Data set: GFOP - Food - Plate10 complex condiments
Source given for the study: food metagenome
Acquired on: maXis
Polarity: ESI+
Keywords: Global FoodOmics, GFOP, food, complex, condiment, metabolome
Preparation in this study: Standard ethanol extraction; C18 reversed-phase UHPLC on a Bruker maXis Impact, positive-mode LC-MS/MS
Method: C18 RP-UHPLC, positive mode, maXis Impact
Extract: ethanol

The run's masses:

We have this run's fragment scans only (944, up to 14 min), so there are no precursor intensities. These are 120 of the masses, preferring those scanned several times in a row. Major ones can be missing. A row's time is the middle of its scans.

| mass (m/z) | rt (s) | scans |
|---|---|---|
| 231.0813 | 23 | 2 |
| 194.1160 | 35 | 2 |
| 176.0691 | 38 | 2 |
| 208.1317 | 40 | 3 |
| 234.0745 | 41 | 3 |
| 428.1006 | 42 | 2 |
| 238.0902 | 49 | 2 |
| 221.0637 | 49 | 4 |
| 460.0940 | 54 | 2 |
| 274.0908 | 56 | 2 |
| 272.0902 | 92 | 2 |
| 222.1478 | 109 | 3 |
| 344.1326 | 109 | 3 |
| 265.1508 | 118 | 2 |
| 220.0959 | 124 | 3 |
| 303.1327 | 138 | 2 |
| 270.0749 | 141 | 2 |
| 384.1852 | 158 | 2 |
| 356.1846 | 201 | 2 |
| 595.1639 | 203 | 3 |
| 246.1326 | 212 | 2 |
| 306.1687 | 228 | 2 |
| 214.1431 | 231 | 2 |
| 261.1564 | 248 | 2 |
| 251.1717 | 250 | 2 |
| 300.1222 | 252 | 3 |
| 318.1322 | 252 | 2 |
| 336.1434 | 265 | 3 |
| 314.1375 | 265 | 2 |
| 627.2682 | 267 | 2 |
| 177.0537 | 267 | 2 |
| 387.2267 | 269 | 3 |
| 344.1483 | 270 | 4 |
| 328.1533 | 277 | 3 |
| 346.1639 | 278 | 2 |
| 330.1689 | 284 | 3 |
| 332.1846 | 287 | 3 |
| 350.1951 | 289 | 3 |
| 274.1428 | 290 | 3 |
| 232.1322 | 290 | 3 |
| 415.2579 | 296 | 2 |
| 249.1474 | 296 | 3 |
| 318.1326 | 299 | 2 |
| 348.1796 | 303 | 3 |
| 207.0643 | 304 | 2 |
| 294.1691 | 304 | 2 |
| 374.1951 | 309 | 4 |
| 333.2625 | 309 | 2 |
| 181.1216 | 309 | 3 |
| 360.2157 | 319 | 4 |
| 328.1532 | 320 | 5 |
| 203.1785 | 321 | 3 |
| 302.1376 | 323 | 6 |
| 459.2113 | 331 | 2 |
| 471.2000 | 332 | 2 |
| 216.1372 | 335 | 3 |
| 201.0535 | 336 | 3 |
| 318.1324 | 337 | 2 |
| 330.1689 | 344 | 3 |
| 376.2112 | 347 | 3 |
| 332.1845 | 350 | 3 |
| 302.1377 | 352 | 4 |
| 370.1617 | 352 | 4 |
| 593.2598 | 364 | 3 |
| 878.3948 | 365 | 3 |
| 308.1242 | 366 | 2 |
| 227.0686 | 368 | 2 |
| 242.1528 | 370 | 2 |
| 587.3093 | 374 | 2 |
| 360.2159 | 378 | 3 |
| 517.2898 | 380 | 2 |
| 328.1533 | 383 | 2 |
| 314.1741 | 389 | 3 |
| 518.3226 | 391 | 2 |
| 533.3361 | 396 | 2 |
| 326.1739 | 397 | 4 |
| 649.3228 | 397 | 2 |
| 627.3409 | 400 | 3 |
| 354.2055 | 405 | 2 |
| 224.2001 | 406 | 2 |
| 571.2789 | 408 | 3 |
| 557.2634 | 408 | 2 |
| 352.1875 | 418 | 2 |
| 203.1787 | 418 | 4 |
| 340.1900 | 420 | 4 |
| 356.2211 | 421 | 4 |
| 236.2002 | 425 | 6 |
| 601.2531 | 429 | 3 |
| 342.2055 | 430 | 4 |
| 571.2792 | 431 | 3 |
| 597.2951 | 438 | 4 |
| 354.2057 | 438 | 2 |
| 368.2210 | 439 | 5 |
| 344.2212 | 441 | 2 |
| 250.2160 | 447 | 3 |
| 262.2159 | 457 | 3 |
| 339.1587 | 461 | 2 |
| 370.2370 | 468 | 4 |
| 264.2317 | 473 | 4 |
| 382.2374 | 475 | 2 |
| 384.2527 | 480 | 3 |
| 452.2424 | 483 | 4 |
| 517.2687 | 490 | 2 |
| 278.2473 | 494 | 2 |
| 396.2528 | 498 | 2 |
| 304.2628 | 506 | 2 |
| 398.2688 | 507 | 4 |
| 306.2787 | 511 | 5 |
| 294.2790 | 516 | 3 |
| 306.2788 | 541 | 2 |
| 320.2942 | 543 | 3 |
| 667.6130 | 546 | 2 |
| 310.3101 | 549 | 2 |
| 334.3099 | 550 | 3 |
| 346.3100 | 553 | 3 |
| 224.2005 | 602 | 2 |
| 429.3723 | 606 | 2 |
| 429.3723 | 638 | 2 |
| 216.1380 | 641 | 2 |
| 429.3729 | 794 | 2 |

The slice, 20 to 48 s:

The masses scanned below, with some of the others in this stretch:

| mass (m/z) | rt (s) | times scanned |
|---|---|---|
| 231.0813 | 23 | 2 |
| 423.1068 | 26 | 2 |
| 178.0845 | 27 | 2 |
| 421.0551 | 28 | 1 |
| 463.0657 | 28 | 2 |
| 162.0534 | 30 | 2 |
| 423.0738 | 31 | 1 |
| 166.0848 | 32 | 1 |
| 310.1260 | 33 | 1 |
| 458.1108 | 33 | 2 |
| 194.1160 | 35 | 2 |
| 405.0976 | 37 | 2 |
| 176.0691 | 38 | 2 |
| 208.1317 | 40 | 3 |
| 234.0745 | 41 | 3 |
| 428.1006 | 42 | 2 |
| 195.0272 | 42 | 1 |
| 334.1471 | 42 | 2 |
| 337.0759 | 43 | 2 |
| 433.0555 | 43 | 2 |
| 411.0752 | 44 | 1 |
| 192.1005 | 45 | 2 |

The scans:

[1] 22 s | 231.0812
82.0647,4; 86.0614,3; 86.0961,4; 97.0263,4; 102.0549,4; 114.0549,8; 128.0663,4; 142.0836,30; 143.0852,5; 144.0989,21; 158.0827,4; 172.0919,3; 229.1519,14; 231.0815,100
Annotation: By mass alone: 114.0549 C5H8NO2+, 102.0549 C4H8NO2+, 86.0961 C5H12N+, 82.0647 C5H8N+. No formula scored well. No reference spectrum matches.

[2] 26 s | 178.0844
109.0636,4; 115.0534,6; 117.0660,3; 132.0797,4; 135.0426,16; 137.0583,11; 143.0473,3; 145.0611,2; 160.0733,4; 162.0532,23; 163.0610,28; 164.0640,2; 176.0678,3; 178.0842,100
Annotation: Precursor loses H2O to 160.0733, H2O + NH3 to 143.0473, CH2O2 to 132.0797. By mass alone: 132.0797 C9H10N+, 115.0534 C9H7+. No formula scored well. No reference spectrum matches.

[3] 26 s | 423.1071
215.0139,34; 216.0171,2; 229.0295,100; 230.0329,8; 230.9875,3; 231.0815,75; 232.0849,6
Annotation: Tentative formulas, best first: C18H24NaO8S+ 0.55. Top candidate: [M+Na]+ of C18H24O8S. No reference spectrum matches.

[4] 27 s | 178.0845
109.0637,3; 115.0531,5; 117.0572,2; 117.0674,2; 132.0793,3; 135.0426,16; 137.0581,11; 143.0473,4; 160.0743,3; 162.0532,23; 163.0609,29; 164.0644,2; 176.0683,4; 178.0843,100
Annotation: Precursor loses H2O to 160.0743, H2O + NH3 to 143.0473, CH2O2 to 132.0793. By mass alone: 132.0793 C9H10N+, 115.0531 C9H7+. No formula scored well. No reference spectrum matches.

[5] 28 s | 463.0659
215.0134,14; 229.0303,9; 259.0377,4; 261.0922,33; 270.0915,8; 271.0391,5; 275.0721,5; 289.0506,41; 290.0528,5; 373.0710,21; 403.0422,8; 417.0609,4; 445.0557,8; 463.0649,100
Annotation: Precursor loses H2O to 445.0557, CH2O2 to 417.0609. Tentative formulas, best first: C19H20NaO10S+ 0.86. Top candidate: [M+Na]+ of C19H20O10S. If C19H20NaO10S+: peaks explained: 445.0557 C19H18NaO9S+, 403.0422 C17H16NaO8S+, 215.0134 C10H8NaO2S+. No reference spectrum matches.

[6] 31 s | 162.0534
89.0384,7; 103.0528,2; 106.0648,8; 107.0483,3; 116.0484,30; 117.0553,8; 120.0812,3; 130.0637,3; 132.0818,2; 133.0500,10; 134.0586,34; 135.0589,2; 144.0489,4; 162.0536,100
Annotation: Precursor loses CO to 134.0586, CH2O2 to 116.0484. Assigned product ions: 134.0586 C8H8NO+, 116.0484 C8H6N+. C9H8NO2+; most likely C9H7NO2 as [M+H]+. No structure assigned. (p = 0.88).
Ranked candidates for C9H7NO2 [M+H]+: Jineol, Oc1cnc2c(O)cccc2c1: 9%; 1H-indol-4-yl formate, O=COc1cccc2[nH]ccc12: 3%; none of these: 88%

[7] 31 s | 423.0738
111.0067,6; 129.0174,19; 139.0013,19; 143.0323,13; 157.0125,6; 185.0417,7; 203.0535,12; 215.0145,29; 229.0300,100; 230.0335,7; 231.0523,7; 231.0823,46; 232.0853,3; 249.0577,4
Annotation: By mass alone: 111.0067 C5H3O3+. Tentative formulas, best first: C20H15N4O5S+ 0.10. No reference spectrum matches.

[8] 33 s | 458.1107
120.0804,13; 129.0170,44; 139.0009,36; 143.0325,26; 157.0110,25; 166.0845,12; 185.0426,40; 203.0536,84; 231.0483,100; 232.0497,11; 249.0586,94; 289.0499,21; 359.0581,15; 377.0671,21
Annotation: By mass alone: 120.0804 C8H10N+. No formula scored well. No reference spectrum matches.

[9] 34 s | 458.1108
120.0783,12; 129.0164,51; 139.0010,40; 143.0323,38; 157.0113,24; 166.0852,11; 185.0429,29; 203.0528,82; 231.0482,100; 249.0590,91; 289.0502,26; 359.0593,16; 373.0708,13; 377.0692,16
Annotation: No formula scored well. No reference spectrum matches.

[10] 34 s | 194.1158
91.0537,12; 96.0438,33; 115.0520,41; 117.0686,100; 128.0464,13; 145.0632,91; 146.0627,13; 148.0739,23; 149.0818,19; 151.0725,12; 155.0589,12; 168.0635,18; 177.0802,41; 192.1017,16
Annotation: Precursor loses C2H6O to 148.0739. Peaks explained: 145.0632 C10H9O+, 117.0686 C9H9+. C11H16NO2+; most likely C11H15NO2 as [M+H]+. No structure assigned.

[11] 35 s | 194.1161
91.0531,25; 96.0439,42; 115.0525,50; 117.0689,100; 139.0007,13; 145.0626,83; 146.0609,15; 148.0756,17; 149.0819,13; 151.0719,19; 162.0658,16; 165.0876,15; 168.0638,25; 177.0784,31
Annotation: Fragment formulas: 117.0689 C9H9+, 96.0439 C5H6NO+. C11H16NO2+; most likely C11H15NO2 as [M+H]+. No structure assigned.

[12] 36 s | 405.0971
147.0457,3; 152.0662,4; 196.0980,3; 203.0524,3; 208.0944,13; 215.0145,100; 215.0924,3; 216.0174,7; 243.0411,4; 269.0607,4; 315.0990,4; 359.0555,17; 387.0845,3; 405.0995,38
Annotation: Precursor loses C2H6O to 359.0555. No formula scored well. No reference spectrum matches.

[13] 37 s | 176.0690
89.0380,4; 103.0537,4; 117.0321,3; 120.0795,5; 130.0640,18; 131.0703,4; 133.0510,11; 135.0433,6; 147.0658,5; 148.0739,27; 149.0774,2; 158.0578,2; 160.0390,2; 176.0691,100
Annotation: Precursor loses CO to 148.0739, CH2O2 to 130.0640. Fragment formulas: 130.0640 C9H8N+, 120.0795 C8H10N+. C10H10NO2+; most likely C10H9NO2 as [M+H]+. No structure assigned. (p = 0.98).
Ranked candidates for C10H9NO2 [M+H]+: 1-methylisoquinoline-6,7-diol, Cc1nccc2cc(O)c(O)cc12: 6%; 2-methylquinoline-6,7-diol, Cc1ccc2cc(O)c(O)cc2n1: 4%; none of these: 90%

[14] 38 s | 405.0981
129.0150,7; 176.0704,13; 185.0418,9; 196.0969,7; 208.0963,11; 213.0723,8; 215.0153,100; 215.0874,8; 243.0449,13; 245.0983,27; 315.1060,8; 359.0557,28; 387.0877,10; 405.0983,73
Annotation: Precursor loses C2H6O to 359.0557, C6H10O5 to 243.0449. No formula scored well. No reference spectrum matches.

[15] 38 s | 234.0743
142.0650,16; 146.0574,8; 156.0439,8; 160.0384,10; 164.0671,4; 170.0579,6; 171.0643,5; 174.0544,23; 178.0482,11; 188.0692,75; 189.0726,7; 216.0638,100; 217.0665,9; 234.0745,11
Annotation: Precursor loses H2O to 216.0638, CH2O2 to 188.0692. Best ion formula, uncertain: C12H12NO4+. This spectrum alone may not be enough to confirm it. (p = 0.75)

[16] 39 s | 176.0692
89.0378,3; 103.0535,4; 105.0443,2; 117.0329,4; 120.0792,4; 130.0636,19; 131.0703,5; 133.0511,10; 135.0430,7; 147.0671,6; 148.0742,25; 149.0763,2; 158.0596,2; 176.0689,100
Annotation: Fragment formulas: 148.0742 C9H10NO+, 130.0636 C9H8N+, 103.0535 C8H7+. Composition C10H10NO2+; not identified further. (p = 1.00)

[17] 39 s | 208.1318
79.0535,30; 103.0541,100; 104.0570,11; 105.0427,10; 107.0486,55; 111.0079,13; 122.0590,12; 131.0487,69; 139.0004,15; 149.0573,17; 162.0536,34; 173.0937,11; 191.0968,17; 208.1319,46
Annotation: Precursor loses H2O + NH3 to 173.0937, C3H9N to 149.0573. Best ion formula, uncertain: C12H18NO2+. This spectrum alone may not be enough to confirm it. (p = 0.64)

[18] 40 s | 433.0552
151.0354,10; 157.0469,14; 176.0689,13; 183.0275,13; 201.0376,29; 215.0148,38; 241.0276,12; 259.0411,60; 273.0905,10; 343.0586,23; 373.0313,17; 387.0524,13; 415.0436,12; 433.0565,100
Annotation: Precursor loses H2O to 415.0436. Tentative formulas, best first: C20H13F3N2O4P+ 0.24. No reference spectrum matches.

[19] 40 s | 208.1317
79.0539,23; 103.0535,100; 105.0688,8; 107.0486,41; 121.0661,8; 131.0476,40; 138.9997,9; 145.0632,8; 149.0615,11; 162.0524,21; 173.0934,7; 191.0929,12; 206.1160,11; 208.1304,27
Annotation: Best ion formula, uncertain: C12H18NO2+. This spectrum alone may not be enough to confirm it. (p = 0.67)

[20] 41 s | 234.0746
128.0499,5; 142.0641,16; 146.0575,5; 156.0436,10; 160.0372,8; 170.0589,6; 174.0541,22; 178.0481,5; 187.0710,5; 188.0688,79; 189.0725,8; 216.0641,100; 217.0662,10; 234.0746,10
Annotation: Precursor loses H2O to 216.0641, CH2O2 to 188.0688, C2H4O2 to 174.0541. Best ion formula, uncertain: C12H12NO4+. This spectrum alone may not be enough to confirm it. (p = 0.80)

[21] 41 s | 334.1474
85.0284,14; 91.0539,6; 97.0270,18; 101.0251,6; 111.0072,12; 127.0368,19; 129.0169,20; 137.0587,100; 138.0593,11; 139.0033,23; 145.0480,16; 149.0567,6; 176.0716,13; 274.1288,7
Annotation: By mass alone: 111.0072 C5H3O3+, 91.0539 C7H7+, 85.0284 C4H5O2+. No formula scored well. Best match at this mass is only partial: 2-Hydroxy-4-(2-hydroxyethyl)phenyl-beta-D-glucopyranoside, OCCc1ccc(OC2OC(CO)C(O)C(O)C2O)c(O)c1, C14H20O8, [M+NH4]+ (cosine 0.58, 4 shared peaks).

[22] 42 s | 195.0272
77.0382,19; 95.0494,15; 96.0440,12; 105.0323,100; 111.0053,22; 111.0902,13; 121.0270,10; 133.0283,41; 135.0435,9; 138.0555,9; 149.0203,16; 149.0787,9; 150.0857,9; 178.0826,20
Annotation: Tentative formulas, best first: C9H7O5+ 0.68. Top candidate: [M+H]+ of C9H6O5. If C9H7O5+: assigned ions: 133.0283 C8H5O2+, 105.0323 C7H5O+. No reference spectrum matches.

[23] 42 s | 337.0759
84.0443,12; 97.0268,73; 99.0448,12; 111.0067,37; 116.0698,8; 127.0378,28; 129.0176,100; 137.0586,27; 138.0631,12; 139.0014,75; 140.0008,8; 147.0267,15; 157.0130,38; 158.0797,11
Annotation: Peaks explained: 157.0130 C6H5O5+, 129.0176 C5H5O4+. Composition C12H17O11+; not identified further. (p = 0.99)

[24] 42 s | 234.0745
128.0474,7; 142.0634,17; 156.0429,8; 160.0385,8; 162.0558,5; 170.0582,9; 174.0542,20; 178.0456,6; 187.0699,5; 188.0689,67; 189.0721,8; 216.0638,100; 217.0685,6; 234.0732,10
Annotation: Precursor loses H2O to 216.0638, CH2O2 to 188.0689, C2H4O2 to 174.0542. Best ion formula, uncertain: C12H12NO4+. This spectrum alone may not be enough to confirm it. (p = 0.80)

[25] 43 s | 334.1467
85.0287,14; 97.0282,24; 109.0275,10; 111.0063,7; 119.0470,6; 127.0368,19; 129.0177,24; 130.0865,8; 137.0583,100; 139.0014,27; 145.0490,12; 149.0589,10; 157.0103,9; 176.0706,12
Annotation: By mass alone: 111.0063 C5H3O3+, 97.0282 C5H5O2+, 85.0287 C4H5O2+. Tentative formulas, best first: C12H25NNaO8+ 0.11. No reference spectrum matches.

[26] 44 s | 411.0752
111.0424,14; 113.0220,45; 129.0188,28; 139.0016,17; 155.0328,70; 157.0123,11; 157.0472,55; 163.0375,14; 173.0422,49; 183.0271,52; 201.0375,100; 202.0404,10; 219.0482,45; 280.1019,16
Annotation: Assigned product ions: 219.0482 C8H11O7+, 201.0375 C8H9O6+, 183.0271 C8H7O5+, 163.0375 C9H7O3+, 155.0328 C7H7O4+, 113.0220 C5H5O3+. Best ion formula, uncertain: C14H19O14+. (p = 0.80).
Ranked candidates for C14H18O14 [M+H]+: O=C(O)CC(O)(CC(=O)O)C(=O)OCCOC(=O)C(O)(CC(=O)O)CC(=O)O: 21%; O=C(O)CC(O)(CC(=O)OCCOC(=O)CC(O)(CC(=O)O)C(=O)O)C(=O)O: 21%; O=C(O)CC(O)(CC(=O)OC(=O)CC(O)(CC(=O)OCCO)C(=O)O)C(=O)O: 7%; none of these: 51%

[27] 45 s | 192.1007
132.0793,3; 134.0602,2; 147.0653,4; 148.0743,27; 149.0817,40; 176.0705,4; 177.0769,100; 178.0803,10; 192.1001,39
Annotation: Assigned ions: 176.0705 C10H10NO2+, 148.0743 C9H10NO+. Composition C11H14NO2+; not identified further. (p = 0.99)

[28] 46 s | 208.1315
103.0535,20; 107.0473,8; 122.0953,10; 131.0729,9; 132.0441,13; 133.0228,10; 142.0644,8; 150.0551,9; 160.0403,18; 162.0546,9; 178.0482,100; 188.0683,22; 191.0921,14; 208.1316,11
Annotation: By mass alone: 122.0953 C8H12N+, 103.0535 C8H7+. No formula scored well. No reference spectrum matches.

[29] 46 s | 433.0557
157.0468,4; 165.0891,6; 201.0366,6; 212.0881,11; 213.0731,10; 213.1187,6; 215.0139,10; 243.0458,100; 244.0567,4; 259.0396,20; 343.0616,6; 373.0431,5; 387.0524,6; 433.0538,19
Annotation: Best ion formula, uncertain: C14H18NaO14+. This ion alone may not settle the call. (p = 0.63)

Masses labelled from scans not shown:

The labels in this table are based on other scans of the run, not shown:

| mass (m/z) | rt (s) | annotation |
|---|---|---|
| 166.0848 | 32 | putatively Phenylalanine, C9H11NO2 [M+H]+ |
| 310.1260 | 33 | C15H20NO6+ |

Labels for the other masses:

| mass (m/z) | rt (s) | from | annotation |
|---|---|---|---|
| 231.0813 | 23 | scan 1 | unassigned |
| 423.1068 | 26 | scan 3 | unassigned |
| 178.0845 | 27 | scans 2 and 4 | unassigned |
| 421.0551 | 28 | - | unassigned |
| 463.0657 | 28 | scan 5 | unassigned |
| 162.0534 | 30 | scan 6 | probably C9H7NO2 [M+H]+ |
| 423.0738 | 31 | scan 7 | unassigned |
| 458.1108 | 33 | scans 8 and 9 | unassigned |
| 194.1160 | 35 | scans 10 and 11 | probably C11H15NO2 [M+H]+ |
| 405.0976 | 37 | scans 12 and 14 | unassigned |
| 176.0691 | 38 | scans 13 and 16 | probably C10H9NO2 [M+H]+ |
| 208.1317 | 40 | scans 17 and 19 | tentatively C12H18NO2+ |
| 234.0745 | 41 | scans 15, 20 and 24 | tentatively C12H12NO4+ |
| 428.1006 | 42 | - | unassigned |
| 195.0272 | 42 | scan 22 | unassigned |
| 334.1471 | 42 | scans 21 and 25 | unassigned |
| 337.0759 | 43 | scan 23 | C12H17O11+ |
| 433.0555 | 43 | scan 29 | tentatively C14H18NaO14+ |
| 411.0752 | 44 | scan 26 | tentatively C14H19O14+ |
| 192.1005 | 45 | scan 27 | C11H14NO2+ |